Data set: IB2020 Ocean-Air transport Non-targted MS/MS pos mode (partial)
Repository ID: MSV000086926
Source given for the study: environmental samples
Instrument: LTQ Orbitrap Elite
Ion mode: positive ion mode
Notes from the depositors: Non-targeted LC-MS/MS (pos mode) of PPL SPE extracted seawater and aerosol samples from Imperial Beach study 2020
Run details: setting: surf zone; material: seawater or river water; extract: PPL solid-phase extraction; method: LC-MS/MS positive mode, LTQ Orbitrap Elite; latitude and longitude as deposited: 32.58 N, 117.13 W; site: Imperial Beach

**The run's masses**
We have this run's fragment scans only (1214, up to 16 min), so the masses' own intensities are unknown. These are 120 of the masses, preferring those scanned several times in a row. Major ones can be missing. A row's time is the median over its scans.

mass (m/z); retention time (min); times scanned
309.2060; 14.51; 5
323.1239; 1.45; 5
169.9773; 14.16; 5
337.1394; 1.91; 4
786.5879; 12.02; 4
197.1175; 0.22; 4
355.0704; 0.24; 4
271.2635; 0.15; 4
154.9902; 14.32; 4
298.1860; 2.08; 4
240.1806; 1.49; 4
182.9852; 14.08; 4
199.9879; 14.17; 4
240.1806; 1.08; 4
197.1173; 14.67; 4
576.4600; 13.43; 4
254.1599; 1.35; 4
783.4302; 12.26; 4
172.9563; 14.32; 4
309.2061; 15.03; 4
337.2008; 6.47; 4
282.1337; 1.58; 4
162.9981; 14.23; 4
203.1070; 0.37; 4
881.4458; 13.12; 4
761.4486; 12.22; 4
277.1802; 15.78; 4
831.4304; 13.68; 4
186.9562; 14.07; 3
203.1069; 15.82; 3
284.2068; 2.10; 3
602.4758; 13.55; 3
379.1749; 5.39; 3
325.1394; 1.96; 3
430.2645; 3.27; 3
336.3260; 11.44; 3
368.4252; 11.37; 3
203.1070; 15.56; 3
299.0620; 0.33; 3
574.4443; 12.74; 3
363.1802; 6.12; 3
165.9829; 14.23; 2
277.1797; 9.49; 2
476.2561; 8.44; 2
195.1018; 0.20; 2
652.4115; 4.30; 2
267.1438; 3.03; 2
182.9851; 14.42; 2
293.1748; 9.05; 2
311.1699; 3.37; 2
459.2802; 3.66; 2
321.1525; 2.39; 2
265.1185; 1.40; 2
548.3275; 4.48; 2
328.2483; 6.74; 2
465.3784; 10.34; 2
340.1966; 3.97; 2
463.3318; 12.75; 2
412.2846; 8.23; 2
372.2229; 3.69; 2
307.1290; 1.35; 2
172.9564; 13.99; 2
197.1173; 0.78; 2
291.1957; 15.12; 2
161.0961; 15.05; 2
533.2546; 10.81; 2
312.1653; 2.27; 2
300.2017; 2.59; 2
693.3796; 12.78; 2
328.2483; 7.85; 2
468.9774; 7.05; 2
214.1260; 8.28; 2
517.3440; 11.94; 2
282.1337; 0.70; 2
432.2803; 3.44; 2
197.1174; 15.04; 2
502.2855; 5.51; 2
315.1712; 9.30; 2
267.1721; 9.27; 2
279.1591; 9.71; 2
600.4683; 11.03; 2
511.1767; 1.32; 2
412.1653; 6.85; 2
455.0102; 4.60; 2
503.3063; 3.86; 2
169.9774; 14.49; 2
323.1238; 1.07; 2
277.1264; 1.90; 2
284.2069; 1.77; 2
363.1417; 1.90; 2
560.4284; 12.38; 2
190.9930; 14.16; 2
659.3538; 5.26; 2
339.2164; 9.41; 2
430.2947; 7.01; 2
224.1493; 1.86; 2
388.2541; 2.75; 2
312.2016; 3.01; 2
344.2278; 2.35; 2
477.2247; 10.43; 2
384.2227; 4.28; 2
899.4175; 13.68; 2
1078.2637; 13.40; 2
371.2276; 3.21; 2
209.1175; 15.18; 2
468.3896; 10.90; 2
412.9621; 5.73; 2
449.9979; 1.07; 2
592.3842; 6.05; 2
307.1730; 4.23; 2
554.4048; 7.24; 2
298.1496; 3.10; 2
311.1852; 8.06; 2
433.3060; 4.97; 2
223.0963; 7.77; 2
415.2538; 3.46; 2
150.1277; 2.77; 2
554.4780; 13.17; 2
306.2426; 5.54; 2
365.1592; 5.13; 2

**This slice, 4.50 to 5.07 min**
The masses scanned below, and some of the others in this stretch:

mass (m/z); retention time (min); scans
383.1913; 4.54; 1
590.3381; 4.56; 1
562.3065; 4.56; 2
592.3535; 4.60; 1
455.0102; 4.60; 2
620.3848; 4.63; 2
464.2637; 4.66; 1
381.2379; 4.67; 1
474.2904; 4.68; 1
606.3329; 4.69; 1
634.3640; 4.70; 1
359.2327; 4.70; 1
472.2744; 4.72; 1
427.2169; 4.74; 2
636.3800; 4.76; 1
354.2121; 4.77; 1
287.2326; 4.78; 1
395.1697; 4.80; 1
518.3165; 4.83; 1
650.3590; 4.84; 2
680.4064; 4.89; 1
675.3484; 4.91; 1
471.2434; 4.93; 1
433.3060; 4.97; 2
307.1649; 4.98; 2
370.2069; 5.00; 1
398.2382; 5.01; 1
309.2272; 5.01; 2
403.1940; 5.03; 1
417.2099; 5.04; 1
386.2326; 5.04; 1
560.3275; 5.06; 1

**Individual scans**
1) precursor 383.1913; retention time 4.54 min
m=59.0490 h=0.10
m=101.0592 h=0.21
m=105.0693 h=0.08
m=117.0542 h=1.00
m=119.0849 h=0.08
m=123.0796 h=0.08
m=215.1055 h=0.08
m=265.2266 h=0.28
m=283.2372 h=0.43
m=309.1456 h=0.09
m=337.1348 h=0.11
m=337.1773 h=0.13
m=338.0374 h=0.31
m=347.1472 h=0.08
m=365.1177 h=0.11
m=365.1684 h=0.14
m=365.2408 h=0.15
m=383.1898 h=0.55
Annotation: The ion is C16H31O10+. This scan alone may not settle the call.

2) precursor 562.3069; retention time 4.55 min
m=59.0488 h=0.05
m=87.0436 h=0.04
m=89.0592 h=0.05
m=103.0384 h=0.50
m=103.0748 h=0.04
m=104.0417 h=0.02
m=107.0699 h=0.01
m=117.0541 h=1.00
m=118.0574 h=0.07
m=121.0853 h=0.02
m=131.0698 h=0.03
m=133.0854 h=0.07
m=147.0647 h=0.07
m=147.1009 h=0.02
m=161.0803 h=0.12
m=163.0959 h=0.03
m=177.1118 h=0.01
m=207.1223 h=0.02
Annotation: [M+NH4]+ of C23H44O14; best candidate, uncertain: COC(=O)COCCOCCOCCOCCOCCOCCOCCOCCOCCOCC(=O)O. (p = 0.63).
Structure candidates for C23H44O14 [M+NH4]+, most likely first: COC(=O)COCCOCCOCCOCCOCCOCCOCCOCCOCCOCC(=O)O 63%; other 37%
Fragment ions: m/z 59.0488 C3H7O+; m/z 87.0436 C4H7O2+; m/z 89.0592 C4H9O2+; m/z 103.0384 C4H7O3+; m/z 103.0748 C5H11O2+; m/z 117.0541 C5H9O3+; m/z 133.0854 C6H13O3+; m/z 147.0647 C6H11O4+; m/z 161.0803 C7H13O4+

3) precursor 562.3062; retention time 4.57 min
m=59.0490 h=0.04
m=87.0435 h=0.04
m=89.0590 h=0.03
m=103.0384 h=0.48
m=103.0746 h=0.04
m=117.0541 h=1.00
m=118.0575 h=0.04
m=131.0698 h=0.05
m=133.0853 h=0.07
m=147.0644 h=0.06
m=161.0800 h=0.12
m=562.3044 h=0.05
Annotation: [M+NH4]+ of C23H44O14; best candidate, uncertain: COC(=O)COCCOCCOCCOCCOCCOCCOCCOCCOCCOCC(=O)O. (p = 0.63).
Structure candidates for C23H44O14 [M+NH4]+, most likely first: COC(=O)COCCOCCOCCOCCOCCOCCOCCOCCOCCOCC(=O)O 63%; other 37%
Fragment ions: m/z 59.0490 C3H7O+; m/z 87.0435 C4H7O2+; m/z 103.0384 C4H7O3+; m/z 117.0541 C5H9O3+; m/z 131.0698 C6H11O3+; m/z 133.0853 C6H13O3+; m/z 147.0644 C6H11O4+; m/z 161.0800 C7H13O4+; m/z 562.3044 C23H48NO14+ precursor

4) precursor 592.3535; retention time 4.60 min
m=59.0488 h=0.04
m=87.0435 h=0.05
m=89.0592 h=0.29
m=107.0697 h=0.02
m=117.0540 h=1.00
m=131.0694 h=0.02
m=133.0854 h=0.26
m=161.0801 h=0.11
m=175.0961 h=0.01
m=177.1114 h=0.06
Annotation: [M+NH4]+ of C25H50O14, probably COC(=O)COCCOCCOCCOCCOCCOCCOCCOCCOCCOCCOCCO. (p = 0.74).
Structure candidates for C25H50O14 [M+NH4]+, most likely first: COC(=O)COCCOCCOCCOCCOCCOCCOCCOCCOCCOCCOCCO 74%; other 26%
Fragment ions: m/z 87.0435 C4H7O2+; m/z 89.0592 C4H9O2+ (*CCOCCO); m/z 117.0540 C5H9O3+; m/z 133.0854 C6H13O3+ (*CCOCCOCCO); m/z 161.0801 C7H13O4+; m/z 177.1114 C8H17O4+ (*CCOCCOCCOCCO)

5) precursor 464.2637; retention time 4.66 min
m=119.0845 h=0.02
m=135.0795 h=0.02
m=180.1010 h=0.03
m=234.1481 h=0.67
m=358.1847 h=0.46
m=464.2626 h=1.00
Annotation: Ion formula probably C25H38NO7+. (p = 0.54).
Fragment ions: m/z 234.1481 C14H20NO2+; m/z 358.1847 C17H28NO7+ (loss of C8H10); m/z 464.2626 C25H38NO7+ precursor

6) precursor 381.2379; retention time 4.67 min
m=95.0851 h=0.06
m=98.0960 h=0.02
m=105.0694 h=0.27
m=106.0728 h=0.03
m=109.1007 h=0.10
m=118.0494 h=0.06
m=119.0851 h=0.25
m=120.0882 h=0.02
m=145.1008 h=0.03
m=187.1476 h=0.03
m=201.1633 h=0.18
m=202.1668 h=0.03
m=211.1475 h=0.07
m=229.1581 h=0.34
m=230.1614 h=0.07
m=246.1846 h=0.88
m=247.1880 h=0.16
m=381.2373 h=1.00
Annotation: Tentative formulas, best first: C20H33N2O5+, score 0.90. Top candidate: [M+H]+ of C20H32N2O5. Assuming C20H33N2O5+: fragment formulas: 246.1846 C16H24NO+, 229.1581 C16H21O+, 201.1633 C15H21+, 119.0851 C9H11+, 118.0494 C4H8NO3+, 109.1007 C8H13+, 105.0694 C8H9+, 95.0851 C7H11+. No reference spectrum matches.

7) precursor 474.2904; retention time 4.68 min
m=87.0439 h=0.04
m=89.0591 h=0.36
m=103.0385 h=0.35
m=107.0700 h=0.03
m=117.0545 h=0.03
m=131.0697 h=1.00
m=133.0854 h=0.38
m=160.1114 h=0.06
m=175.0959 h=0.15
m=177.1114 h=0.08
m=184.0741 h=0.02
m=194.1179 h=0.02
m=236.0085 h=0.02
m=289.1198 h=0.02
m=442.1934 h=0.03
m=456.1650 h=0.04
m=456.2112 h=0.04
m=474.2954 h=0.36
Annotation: Likely formula C20H40O11 ([M+NH4]+, ion C20H44NO11+). (p = 0.98).
Structure candidates for C20H40O11 [M+NH4]+, most likely first: CCOC(=O)COCCOCCOCCOCCOCCOCCOCCOCCO (in silico) 19%; COC(=O)CCOCCOCCOCCOCCOCCOCCOCCOCCO 4%; other 77%
Fragment ions: m/z 87.0439 C4H7O2+; m/z 89.0591 C4H9O2+; m/z 103.0385 C4H7O3+; m/z 131.0697 C6H11O3+; m/z 133.0854 C6H13O3+; m/z 160.1114 C11H14N+; m/z 175.0959 C8H15O4+; m/z 177.1114 C8H17O4+

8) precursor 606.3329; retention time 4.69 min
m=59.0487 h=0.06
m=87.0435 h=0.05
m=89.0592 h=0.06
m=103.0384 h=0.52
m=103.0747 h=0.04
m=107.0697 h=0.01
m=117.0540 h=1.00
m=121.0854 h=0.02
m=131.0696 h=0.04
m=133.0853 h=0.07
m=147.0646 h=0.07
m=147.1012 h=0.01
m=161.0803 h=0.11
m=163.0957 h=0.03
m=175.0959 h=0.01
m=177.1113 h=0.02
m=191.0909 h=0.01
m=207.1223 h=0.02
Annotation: [M+NH4]+ of C25H48O15, probably COC(=O)COCCOCCOCCOCCOCCOCCOCCOCCOCCOCCOCC(=O)O. (p = 0.71).
Structure candidates for C25H48O15 [M+NH4]+, most likely first: COC(=O)COCCOCCOCCOCCOCCOCCOCCOCCOCCOCCOCC(=O)O 71%; other 29%
Fragment ions: m/z 59.0487 C3H7O+; m/z 87.0435 C4H7O2+; m/z 89.0592 C4H9O2+; m/z 103.0384 C4H7O3+; m/z 117.0540 C5H9O3+ (*CCOCC(=O)OC); m/z 133.0853 C6H13O3+; m/z 147.0646 C6H11O4+; m/z 161.0803 C7H13O4+ (*CCOCCOCC(=O)OC)

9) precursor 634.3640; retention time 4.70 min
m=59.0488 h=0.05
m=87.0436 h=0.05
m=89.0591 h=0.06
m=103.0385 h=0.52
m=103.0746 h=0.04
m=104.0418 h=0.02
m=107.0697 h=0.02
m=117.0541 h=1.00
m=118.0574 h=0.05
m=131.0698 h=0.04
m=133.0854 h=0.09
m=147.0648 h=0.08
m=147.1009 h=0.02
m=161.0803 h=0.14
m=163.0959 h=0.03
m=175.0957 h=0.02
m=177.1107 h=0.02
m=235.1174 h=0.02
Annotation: Likely formula C27H52O15 ([M+NH4]+, ion C27H56NO15+). (p = 1.00).
Structure candidates for C27H52O15 [M+NH4]+, most likely first: COC(=O)COCCOCCOCCOCCOCCOCCOCCOCCOCCOCCOCCOC(C)=O 17%; COC(=O)CCOCCOCCOCCOCCOCCOCCOCCOCCOCCOCCOCC(=O)OC 14%; CCOC(=O)COCCOCCOCCOCCOCCOCCOCCOCCOCCOCCOCC(=O)OC (in silico) 13%; other 56%
Fragment ions: m/z 59.0488 C3H7O+; m/z 87.0436 C4H7O2+; m/z 89.0591 C4H9O2+; m/z 103.0385 C4H7O3+; m/z 117.0541 C5H9O3+; m/z 133.0854 C6H13O3+; m/z 147.0648 C6H11O4+; m/z 161.0803 C7H13O4+

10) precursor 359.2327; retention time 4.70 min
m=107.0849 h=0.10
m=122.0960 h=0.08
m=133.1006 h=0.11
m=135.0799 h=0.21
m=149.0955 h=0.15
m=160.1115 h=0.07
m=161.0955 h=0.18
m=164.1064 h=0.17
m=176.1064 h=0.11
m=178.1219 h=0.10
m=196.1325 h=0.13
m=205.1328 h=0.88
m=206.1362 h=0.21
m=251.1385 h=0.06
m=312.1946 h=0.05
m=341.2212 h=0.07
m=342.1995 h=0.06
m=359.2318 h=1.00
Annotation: The ion is C21H31N2O3+. (p = 0.93).
Fragment ions: m/z 107.0849 C8H11+; m/z 122.0960 C8H12N+; m/z 133.1006 C10H13+; m/z 135.0799 C9H11O+; m/z 149.0955 C10H13O+; m/z 160.1115 C11H14N+ (loss of C10H17NO3); m/z 161.0955 C11H13O+ (loss of C10H18N2O2); m/z 164.1064 C10H14NO+ (loss of C11H17NO2); m/z 176.1064 C11H14NO+ (loss of C10H17NO2); m/z 178.1219 C11H16NO+ (loss of C10H15NO2); m/z 196.1325 C11H18NO2+ (loss of C10H13NO); m/z 205.1328 C12H17N2O+ (loss of C9H14O2); m/z 251.1385 C13H19N2O3+ (loss of C8H12); m/z 312.1946 C20H26NO2+ (loss of CH5NO); m/z 341.2212 C21H29N2O2+ (loss of H2O); m/z 359.2318 C21H31N2O3+ precursor

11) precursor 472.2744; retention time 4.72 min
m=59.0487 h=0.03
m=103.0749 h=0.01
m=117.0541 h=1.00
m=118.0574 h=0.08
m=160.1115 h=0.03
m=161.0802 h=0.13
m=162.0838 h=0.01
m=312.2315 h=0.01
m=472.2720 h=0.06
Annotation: Likely formula C20H38O11 ([M+NH4]+, ion C20H42NO11+). (p = 0.88).
Structure candidates for C20H38O11 [M+NH4]+, most likely first: CCOC(=O)CCOCCOCCOCCOCCOCCOCCOCC(=O)OC 9%; COC(=O)COCCOCCOCCOCCOCCOCCOCCOCC(C)=O (in silico) 5%; COC(=O)CCCOCCOCCOCCOCCOCCOCCOCC(=O)OC (in silico) 3%; other 83%
Fragment ions: m/z 117.0541 C5H9O3+; m/z 161.0802 C7H13O4+; m/z 472.2720 C20H42NO11+ precursor

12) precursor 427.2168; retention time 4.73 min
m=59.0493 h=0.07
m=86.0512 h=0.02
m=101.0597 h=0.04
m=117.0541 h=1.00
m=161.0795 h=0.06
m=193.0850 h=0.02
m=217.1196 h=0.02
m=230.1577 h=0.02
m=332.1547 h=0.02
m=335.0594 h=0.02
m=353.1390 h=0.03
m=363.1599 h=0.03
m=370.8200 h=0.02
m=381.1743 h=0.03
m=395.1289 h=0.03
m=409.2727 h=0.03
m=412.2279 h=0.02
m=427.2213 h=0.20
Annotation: Likely formula C18H34O11 ([M+H]+, ion C18H35O11+). (p = 0.74).
Structure candidates for C18H34O11 [M+H]+, most likely first: COC(=O)COCCOCCOCCOCCOCCOCCOCC(=O)OC 39%; O=C(O)CCOCCOCCOCCOCCOCCOCCOCCC(=O)O 27%; other 34%
Fragment ions: m/z 59.0493 C3H7O+; m/z 117.0541 C5H9O3+; m/z 161.0795 C7H13O4+

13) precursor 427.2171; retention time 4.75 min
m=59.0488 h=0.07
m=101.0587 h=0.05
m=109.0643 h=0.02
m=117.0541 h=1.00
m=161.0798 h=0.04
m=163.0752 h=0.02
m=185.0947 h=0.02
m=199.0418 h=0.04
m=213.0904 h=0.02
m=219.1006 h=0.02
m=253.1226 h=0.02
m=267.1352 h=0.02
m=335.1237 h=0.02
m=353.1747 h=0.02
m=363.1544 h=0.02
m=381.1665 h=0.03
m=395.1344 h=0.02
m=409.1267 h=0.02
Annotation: Likely formula C18H34O11 ([M+H]+, ion C18H35O11+). (p = 0.73).
Structure candidates for C18H34O11 [M+H]+, most likely first: COC(=O)COCCOCCOCCOCCOCCOCCOCC(=O)OC 39%; O=C(O)CCOCCOCCOCCOCCOCCOCCOCCC(=O)O 27%; other 34%
Fragment ions: m/z 59.0488 C3H7O+; m/z 101.0587 C5H9O2+; m/z 117.0541 C5H9O3+

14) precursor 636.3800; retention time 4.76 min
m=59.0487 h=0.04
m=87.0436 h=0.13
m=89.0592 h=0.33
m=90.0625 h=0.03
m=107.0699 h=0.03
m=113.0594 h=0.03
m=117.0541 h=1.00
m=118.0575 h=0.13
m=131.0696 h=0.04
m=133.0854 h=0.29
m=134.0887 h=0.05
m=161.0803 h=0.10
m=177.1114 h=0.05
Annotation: [M+NH4]+ of C27H54O15, probably COC(=O)COCCOCCOCCOCCOCCOCCOCCOCCOCCOCCOCCOCCO. (p = 0.73).
Structure candidates for C27H54O15 [M+NH4]+, most likely first: COC(=O)COCCOCCOCCOCCOCCOCCOCCOCCOCCOCCOCCOCCO 73%; O=C(O)CCOCCOCCOCCOCCOCCOCCOCCOCCOCCOCCOCCOCCO 6%; other 21%
Fragment ions: m/z 59.0487 C3H7O+; m/z 87.0436 C4H7O2+; m/z 89.0592 C4H9O2+ (*CCOCCO); m/z 117.0541 C5H9O3+; m/z 133.0854 C6H13O3+ (*CCOCCOCCO); m/z 161.0803 C7H13O4+; m/z 177.1114 C8H17O4+ (*CCOCCOCCOCCO)

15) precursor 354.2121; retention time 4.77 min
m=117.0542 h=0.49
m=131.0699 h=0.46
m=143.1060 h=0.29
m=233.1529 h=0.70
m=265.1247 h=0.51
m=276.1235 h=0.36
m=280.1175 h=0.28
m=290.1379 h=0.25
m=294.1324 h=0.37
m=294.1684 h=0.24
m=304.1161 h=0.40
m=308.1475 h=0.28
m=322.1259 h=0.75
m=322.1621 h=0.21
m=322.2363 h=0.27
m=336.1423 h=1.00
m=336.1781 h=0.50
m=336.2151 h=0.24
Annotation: Small ions: 143.1060 C8H15O2+, 131.0699 C6H11O3+, 117.0542 C5H9O3+. Formula: undetermined. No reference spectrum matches.

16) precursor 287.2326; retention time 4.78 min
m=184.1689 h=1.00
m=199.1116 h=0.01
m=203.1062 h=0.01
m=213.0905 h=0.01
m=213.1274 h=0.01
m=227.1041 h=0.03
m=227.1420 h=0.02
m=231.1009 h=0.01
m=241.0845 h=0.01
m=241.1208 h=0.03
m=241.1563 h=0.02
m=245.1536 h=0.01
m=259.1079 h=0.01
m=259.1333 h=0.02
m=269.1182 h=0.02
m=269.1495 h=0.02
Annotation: Ion formula probably C15H31N2O3+. (p = 0.67).
Structure candidates for C15H30N2O3 [M+H]+, most likely first: carboxymethyl-dimethyl-[3-(octanoylamino)propyl]azanium, CCCCCCCC(=O)NCCC[N+](C)(C)CC(=O)[O-] 49%; other 51%
Fragment ions: m/z 184.1689 C11H22NO+ (loss of C4H9NO2)

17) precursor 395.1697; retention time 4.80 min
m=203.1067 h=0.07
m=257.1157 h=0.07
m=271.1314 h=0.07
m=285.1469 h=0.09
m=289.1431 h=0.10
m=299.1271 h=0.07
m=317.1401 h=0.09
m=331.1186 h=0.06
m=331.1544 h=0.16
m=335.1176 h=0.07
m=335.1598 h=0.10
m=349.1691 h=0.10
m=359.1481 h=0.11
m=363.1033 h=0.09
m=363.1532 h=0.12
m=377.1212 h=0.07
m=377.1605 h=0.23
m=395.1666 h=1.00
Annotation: Likely formula C20H26O8 ([M+H]+, ion C20H27O8+).

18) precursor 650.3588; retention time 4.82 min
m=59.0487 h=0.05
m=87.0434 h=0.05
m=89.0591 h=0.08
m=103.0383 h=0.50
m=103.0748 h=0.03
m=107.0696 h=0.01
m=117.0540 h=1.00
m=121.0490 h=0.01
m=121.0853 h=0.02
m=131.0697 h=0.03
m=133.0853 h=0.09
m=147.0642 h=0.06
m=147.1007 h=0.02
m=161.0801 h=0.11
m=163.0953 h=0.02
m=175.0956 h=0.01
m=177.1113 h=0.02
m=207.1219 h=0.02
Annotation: [M+NH4]+ of C27H52O16, probably COC(=O)COCCOCCOCCOCCOCCOCCOCCOCCOCCOCCOCCOCC(=O)O. (p = 0.71).
Structure candidates for C27H52O16 [M+NH4]+, most likely first: COC(=O)COCCOCCOCCOCCOCCOCCOCCOCCOCCOCCOCCOCC(=O)O 71%; other 29%
Fragment ions: m/z 59.0487 C3H7O+; m/z 87.0434 C4H7O2+; m/z 89.0591 C4H9O2+; m/z 103.0383 C4H7O3+; m/z 117.0540 C5H9O3+ (*CCOCC(=O)OC); m/z 133.0853 C6H13O3+; m/z 147.0642 C6H11O4+; m/z 161.0801 C7H13O4+ (*CCOCCOCC(=O)OC)

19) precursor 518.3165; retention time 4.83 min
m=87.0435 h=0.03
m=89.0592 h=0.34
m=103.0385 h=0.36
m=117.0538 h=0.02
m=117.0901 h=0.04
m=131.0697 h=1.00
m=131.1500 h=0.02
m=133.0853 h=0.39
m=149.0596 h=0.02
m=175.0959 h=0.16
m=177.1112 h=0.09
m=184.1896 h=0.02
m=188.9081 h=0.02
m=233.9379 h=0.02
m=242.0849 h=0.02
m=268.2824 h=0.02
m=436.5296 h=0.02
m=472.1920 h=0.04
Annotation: Likely formula C22H44O12 ([M+NH4]+, ion C22H48NO12+). (p = 0.98). Class: Carboxylic acids and derivatives.
Structure candidates for C22H44O12 [M+NH4]+, most likely first: CCOC(=O)COCCOCCOCCOCCOCCOCCOCCOCCOCCO (in silico) 16%; COC(=O)CCOCCOCCOCCOCCOCCOCCOCCOCCOCCO 4%; other 80%
Fragment ions: m/z 89.0592 C4H9O2+; m/z 103.0385 C4H7O3+; m/z 131.0697 C6H11O3+; m/z 133.0853 C6H13O3+; m/z 175.0959 C8H15O4+; m/z 177.1112 C8H17O4+

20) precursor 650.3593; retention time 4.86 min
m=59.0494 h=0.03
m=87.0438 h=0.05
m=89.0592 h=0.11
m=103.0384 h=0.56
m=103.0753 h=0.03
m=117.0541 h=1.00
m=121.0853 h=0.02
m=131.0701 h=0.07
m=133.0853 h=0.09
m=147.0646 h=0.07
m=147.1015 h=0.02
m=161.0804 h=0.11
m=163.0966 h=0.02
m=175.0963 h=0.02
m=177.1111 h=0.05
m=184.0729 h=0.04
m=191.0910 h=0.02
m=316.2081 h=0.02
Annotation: [M+NH4]+ of C27H52O16, probably COC(=O)COCCOCCOCCOCCOCCOCCOCCOCCOCCOCCOCCOCC(=O)O. (p = 0.70).
Structure candidates for C27H52O16 [M+NH4]+, most likely first: COC(=O)COCCOCCOCCOCCOCCOCCOCCOCCOCCOCCOCCOCC(=O)O 70%; other 30%
Fragment ions: m/z 87.0438 C4H7O2+; m/z 89.0592 C4H9O2+; m/z 103.0384 C4H7O3+; m/z 117.0541 C5H9O3+ (*CCOCC(=O)OC); m/z 131.0701 C6H11O3+; m/z 133.0853 C6H13O3+; m/z 147.0646 C6H11O4+; m/z 161.0804 C7H13O4+ (*CCOCCOCC(=O)OC); m/z 177.1111 C8H17O4+

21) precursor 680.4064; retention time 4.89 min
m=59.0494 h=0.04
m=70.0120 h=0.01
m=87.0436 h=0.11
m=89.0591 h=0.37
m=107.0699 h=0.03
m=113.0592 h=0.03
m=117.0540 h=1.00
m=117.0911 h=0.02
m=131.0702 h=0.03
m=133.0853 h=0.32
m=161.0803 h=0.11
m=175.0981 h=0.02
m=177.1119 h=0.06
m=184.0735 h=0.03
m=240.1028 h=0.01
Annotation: [M+NH4]+ of C29H58O16; best candidate, uncertain: COC(=O)COCCOCCOCCOCCOCCOCCOCCOCCOCCOCCOCCOCCOCCO. (p = 0.69).
Structure candidates for C29H58O16 [M+NH4]+, most likely first: COC(=O)COCCOCCOCCOCCOCCOCCOCCOCCOCCOCCOCCOCCOCCO 69%; O=C(O)CCOCCOCCOCCOCCOCCOCCOCCOCCOCCOCCOCCOCCOCCO 3%; other 28%
Fragment ions: m/z 59.0494 C3H7O+; m/z 87.0436 C4H7O2+; m/z 89.0591 C4H9O2+; m/z 117.0540 C5H9O3+; m/z 133.0853 C6H13O3+; m/z 161.0803 C7H13O4+; m/z 177.1119 C8H17O4+

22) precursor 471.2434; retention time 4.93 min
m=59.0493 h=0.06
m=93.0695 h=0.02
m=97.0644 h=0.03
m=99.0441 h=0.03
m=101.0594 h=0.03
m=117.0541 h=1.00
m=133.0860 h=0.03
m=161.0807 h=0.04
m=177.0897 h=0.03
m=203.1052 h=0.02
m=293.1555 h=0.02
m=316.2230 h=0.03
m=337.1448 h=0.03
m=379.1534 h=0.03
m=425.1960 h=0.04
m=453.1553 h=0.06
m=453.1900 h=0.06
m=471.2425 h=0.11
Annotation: Likely formula C20H38O12 ([M+H]+, ion C20H39O12+). (p = 0.72).
Structure candidates for C20H38O12 [M+H]+, most likely first: COC(=O)COCCOCCOCCOCCOCCOCCOCCOCC(=O)OC 39%; O=C(O)CCOCCOCCOCCOCCOCCOCCOCCOCCC(=O)O 25%; other 36%
Fragment ions: m/z 59.0493 C3H7O+; m/z 117.0541 C5H9O3+; m/z 161.0807 C7H13O4+; m/z 471.2425 C20H39O12+ precursor

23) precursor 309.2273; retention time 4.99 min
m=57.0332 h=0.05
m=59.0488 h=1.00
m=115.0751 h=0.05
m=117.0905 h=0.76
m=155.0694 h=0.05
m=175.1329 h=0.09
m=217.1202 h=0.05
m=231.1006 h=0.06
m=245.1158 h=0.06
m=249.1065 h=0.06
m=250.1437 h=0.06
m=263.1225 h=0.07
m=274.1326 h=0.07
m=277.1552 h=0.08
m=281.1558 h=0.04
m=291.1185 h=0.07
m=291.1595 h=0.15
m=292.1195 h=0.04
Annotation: Likely formula C15H32O6 ([M+H]+, ion C15H33O6+). This scan alone may not settle the call. (p = 0.91).
Fragment ions: m/z 57.0332 C3H5O+; m/z 59.0488 C3H7O+; m/z 115.0751 C6H11O2+; m/z 117.0905 C6H13O2+ (loss of C9H20O4); m/z 155.0694 C8H11O3+; m/z 175.1329 C9H19O3+ (loss of C6H14O3)

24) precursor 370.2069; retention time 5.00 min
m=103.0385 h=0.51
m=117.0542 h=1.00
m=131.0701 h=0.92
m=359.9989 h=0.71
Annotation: Likely formula C15H28O9 ([M+NH4]+, ion C15H32NO9+). This scan alone may not settle the call. (p = 0.91).
Structure candidates for C15H28O9 [M+NH4]+, most likely first: CCOC(=O)COCCOCCOCCOCCOCC(=O)OC (in silico) 12%; COC(=O)CCOCCOCCOCCOCCOCCC(=O)O 3%; other 85%
Fragment ions: m/z 103.0385 C4H7O3+; m/z 117.0542 C5H9O3+; m/z 131.0701 C6H11O3+

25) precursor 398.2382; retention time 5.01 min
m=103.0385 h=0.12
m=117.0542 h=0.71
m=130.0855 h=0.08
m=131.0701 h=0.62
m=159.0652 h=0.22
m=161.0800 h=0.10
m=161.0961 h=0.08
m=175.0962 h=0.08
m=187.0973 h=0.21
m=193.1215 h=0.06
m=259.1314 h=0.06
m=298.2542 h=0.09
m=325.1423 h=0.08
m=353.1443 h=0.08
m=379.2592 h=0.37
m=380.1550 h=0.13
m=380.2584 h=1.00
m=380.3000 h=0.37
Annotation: Ion formula probably C17H36NO9+. The call may need more than this one scan.

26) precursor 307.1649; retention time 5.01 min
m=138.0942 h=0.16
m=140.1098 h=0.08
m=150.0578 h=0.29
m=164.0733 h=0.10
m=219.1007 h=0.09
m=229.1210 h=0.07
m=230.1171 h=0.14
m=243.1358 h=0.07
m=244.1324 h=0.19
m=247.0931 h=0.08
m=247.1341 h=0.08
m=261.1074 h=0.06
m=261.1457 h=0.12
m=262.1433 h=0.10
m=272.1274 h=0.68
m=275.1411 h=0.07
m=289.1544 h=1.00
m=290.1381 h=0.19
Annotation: The ion is C16H23N2O4+. (p = 0.98).
Fragment ions: m/z 219.1007 C13H15O3+ (loss of C3H8N2O); m/z 229.1210 C15H17O2+ (loss of CH6N2O2); m/z 230.1171 C14H16NO2+ (loss of C2H7NO2); m/z 244.1324 C15H18NO2+ (loss of CH5NO2); m/z 262.1433 C15H20NO3+ (loss of CH3NO); m/z 272.1274 C16H18NO3+ (loss of H2O + NH3); m/z 289.1544 C16H21N2O3+ (loss of H2O); m/z 290.1381 C16H20NO4+ (loss of NH3)

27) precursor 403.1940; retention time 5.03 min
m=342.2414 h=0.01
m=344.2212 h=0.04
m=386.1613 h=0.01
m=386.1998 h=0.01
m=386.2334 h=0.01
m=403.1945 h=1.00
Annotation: Reads as iron adduct ion (FeC17H37N3O2S+). This scan alone may not settle the call. (p = 0.74)

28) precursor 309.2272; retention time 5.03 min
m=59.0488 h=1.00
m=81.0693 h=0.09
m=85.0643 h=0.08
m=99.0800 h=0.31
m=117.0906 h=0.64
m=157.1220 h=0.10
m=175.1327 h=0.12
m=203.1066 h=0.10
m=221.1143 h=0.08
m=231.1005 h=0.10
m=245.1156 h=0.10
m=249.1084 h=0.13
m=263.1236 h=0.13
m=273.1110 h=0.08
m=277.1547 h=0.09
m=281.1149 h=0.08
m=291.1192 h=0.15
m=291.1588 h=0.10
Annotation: [M+H]+ of C15H32O6; best candidate, uncertain: PPG (5), CC(O)COC(C)COC(C)COC(C)COC(C)CO. (p = 0.52). Class: Organooxygen compounds.
Structure candidates for C15H32O6 [M+H]+, most likely first: PPG (5), CC(O)COC(C)COC(C)COC(C)COC(C)CO 52%; CC(O)COC(C)COCC(C)OCC(C)OCC(C)O 8%; other 40%
Fragment ions: m/z 59.0488 C3H7O+; m/z 81.0693 C6H9+; m/z 85.0643 C5H9O+; m/z 99.0800 C6H11O+; m/z 117.0906 C6H13O2+ (loss of C9H20O4); m/z 157.1220 C9H17O2+; m/z 175.1327 C9H19O3+ (loss of C6H14O3)

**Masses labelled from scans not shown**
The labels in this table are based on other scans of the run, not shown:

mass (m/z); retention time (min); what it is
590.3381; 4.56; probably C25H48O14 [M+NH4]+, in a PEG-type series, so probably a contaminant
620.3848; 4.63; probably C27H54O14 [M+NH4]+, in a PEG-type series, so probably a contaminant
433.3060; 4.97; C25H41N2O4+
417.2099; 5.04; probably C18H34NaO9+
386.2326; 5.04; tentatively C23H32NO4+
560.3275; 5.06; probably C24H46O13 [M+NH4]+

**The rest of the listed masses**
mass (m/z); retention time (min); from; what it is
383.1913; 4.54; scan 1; probably C16H31O10+
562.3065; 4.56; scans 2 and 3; tentatively COC(=O)COCCOCCOCCOCCOCCOCCOCCOCCOCCOCC(=O)O, C23H44O14 [M+NH4]+, usually a lab contaminant
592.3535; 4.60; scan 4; likely COC(=O)COCCOCCOCCOCCOCCOCCOCCOCCOCCOCCOCCO, C25H50O14 [M+NH4]+, usually a lab contaminant
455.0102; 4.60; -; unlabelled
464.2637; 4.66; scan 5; tentatively C25H38NO7+
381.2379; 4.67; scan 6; unlabelled
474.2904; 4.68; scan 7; probably C20H40O11 [M+NH4]+
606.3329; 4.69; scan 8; likely COC(=O)COCCOCCOCCOCCOCCOCCOCCOCCOCCOCCOCC(=O)O, C25H48O15 [M+NH4]+, usually a lab contaminant
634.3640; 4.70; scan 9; probably C27H52O15 [M+NH4]+, in a PEG-type series, so probably a contaminant
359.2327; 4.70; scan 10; C21H31N2O3+
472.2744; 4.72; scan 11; probably C20H38O11 [M+NH4]+
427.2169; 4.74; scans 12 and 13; probably C18H34O11 [M+H]+
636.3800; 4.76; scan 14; likely COC(=O)COCCOCCOCCOCCOCCOCCOCCOCCOCCOCCOCCOCCO, C27H54O15 [M+NH4]+, usually a lab contaminant
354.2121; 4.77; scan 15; unlabelled
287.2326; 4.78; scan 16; tentatively C15H31N2O3+
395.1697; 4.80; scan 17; probably C20H26O8 [M+H]+
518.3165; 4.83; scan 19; probably C22H44O12 [M+NH4]+
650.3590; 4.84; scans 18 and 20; likely COC(=O)COCCOCCOCCOCCOCCOCCOCCOCCOCCOCCOCCOCC(=O)O, C27H52O16 [M+NH4]+, usually a lab contaminant
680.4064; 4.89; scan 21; tentatively COC(=O)COCCOCCOCCOCCOCCOCCOCCOCCOCCOCCOCCOCCOCCO, C29H58O16 [M+NH4]+, usually a lab contaminant
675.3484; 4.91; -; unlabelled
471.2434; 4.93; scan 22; probably C20H38O12 [M+H]+
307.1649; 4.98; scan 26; C16H23N2O4+
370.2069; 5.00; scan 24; probably C15H28O9 [M+NH4]+
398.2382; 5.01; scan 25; tentatively C17H36NO9+
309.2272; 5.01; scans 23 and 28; tentatively PPG (5), C15H32O6 [M+H]+, usually a lab contaminant
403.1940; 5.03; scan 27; probably an iron adduct ion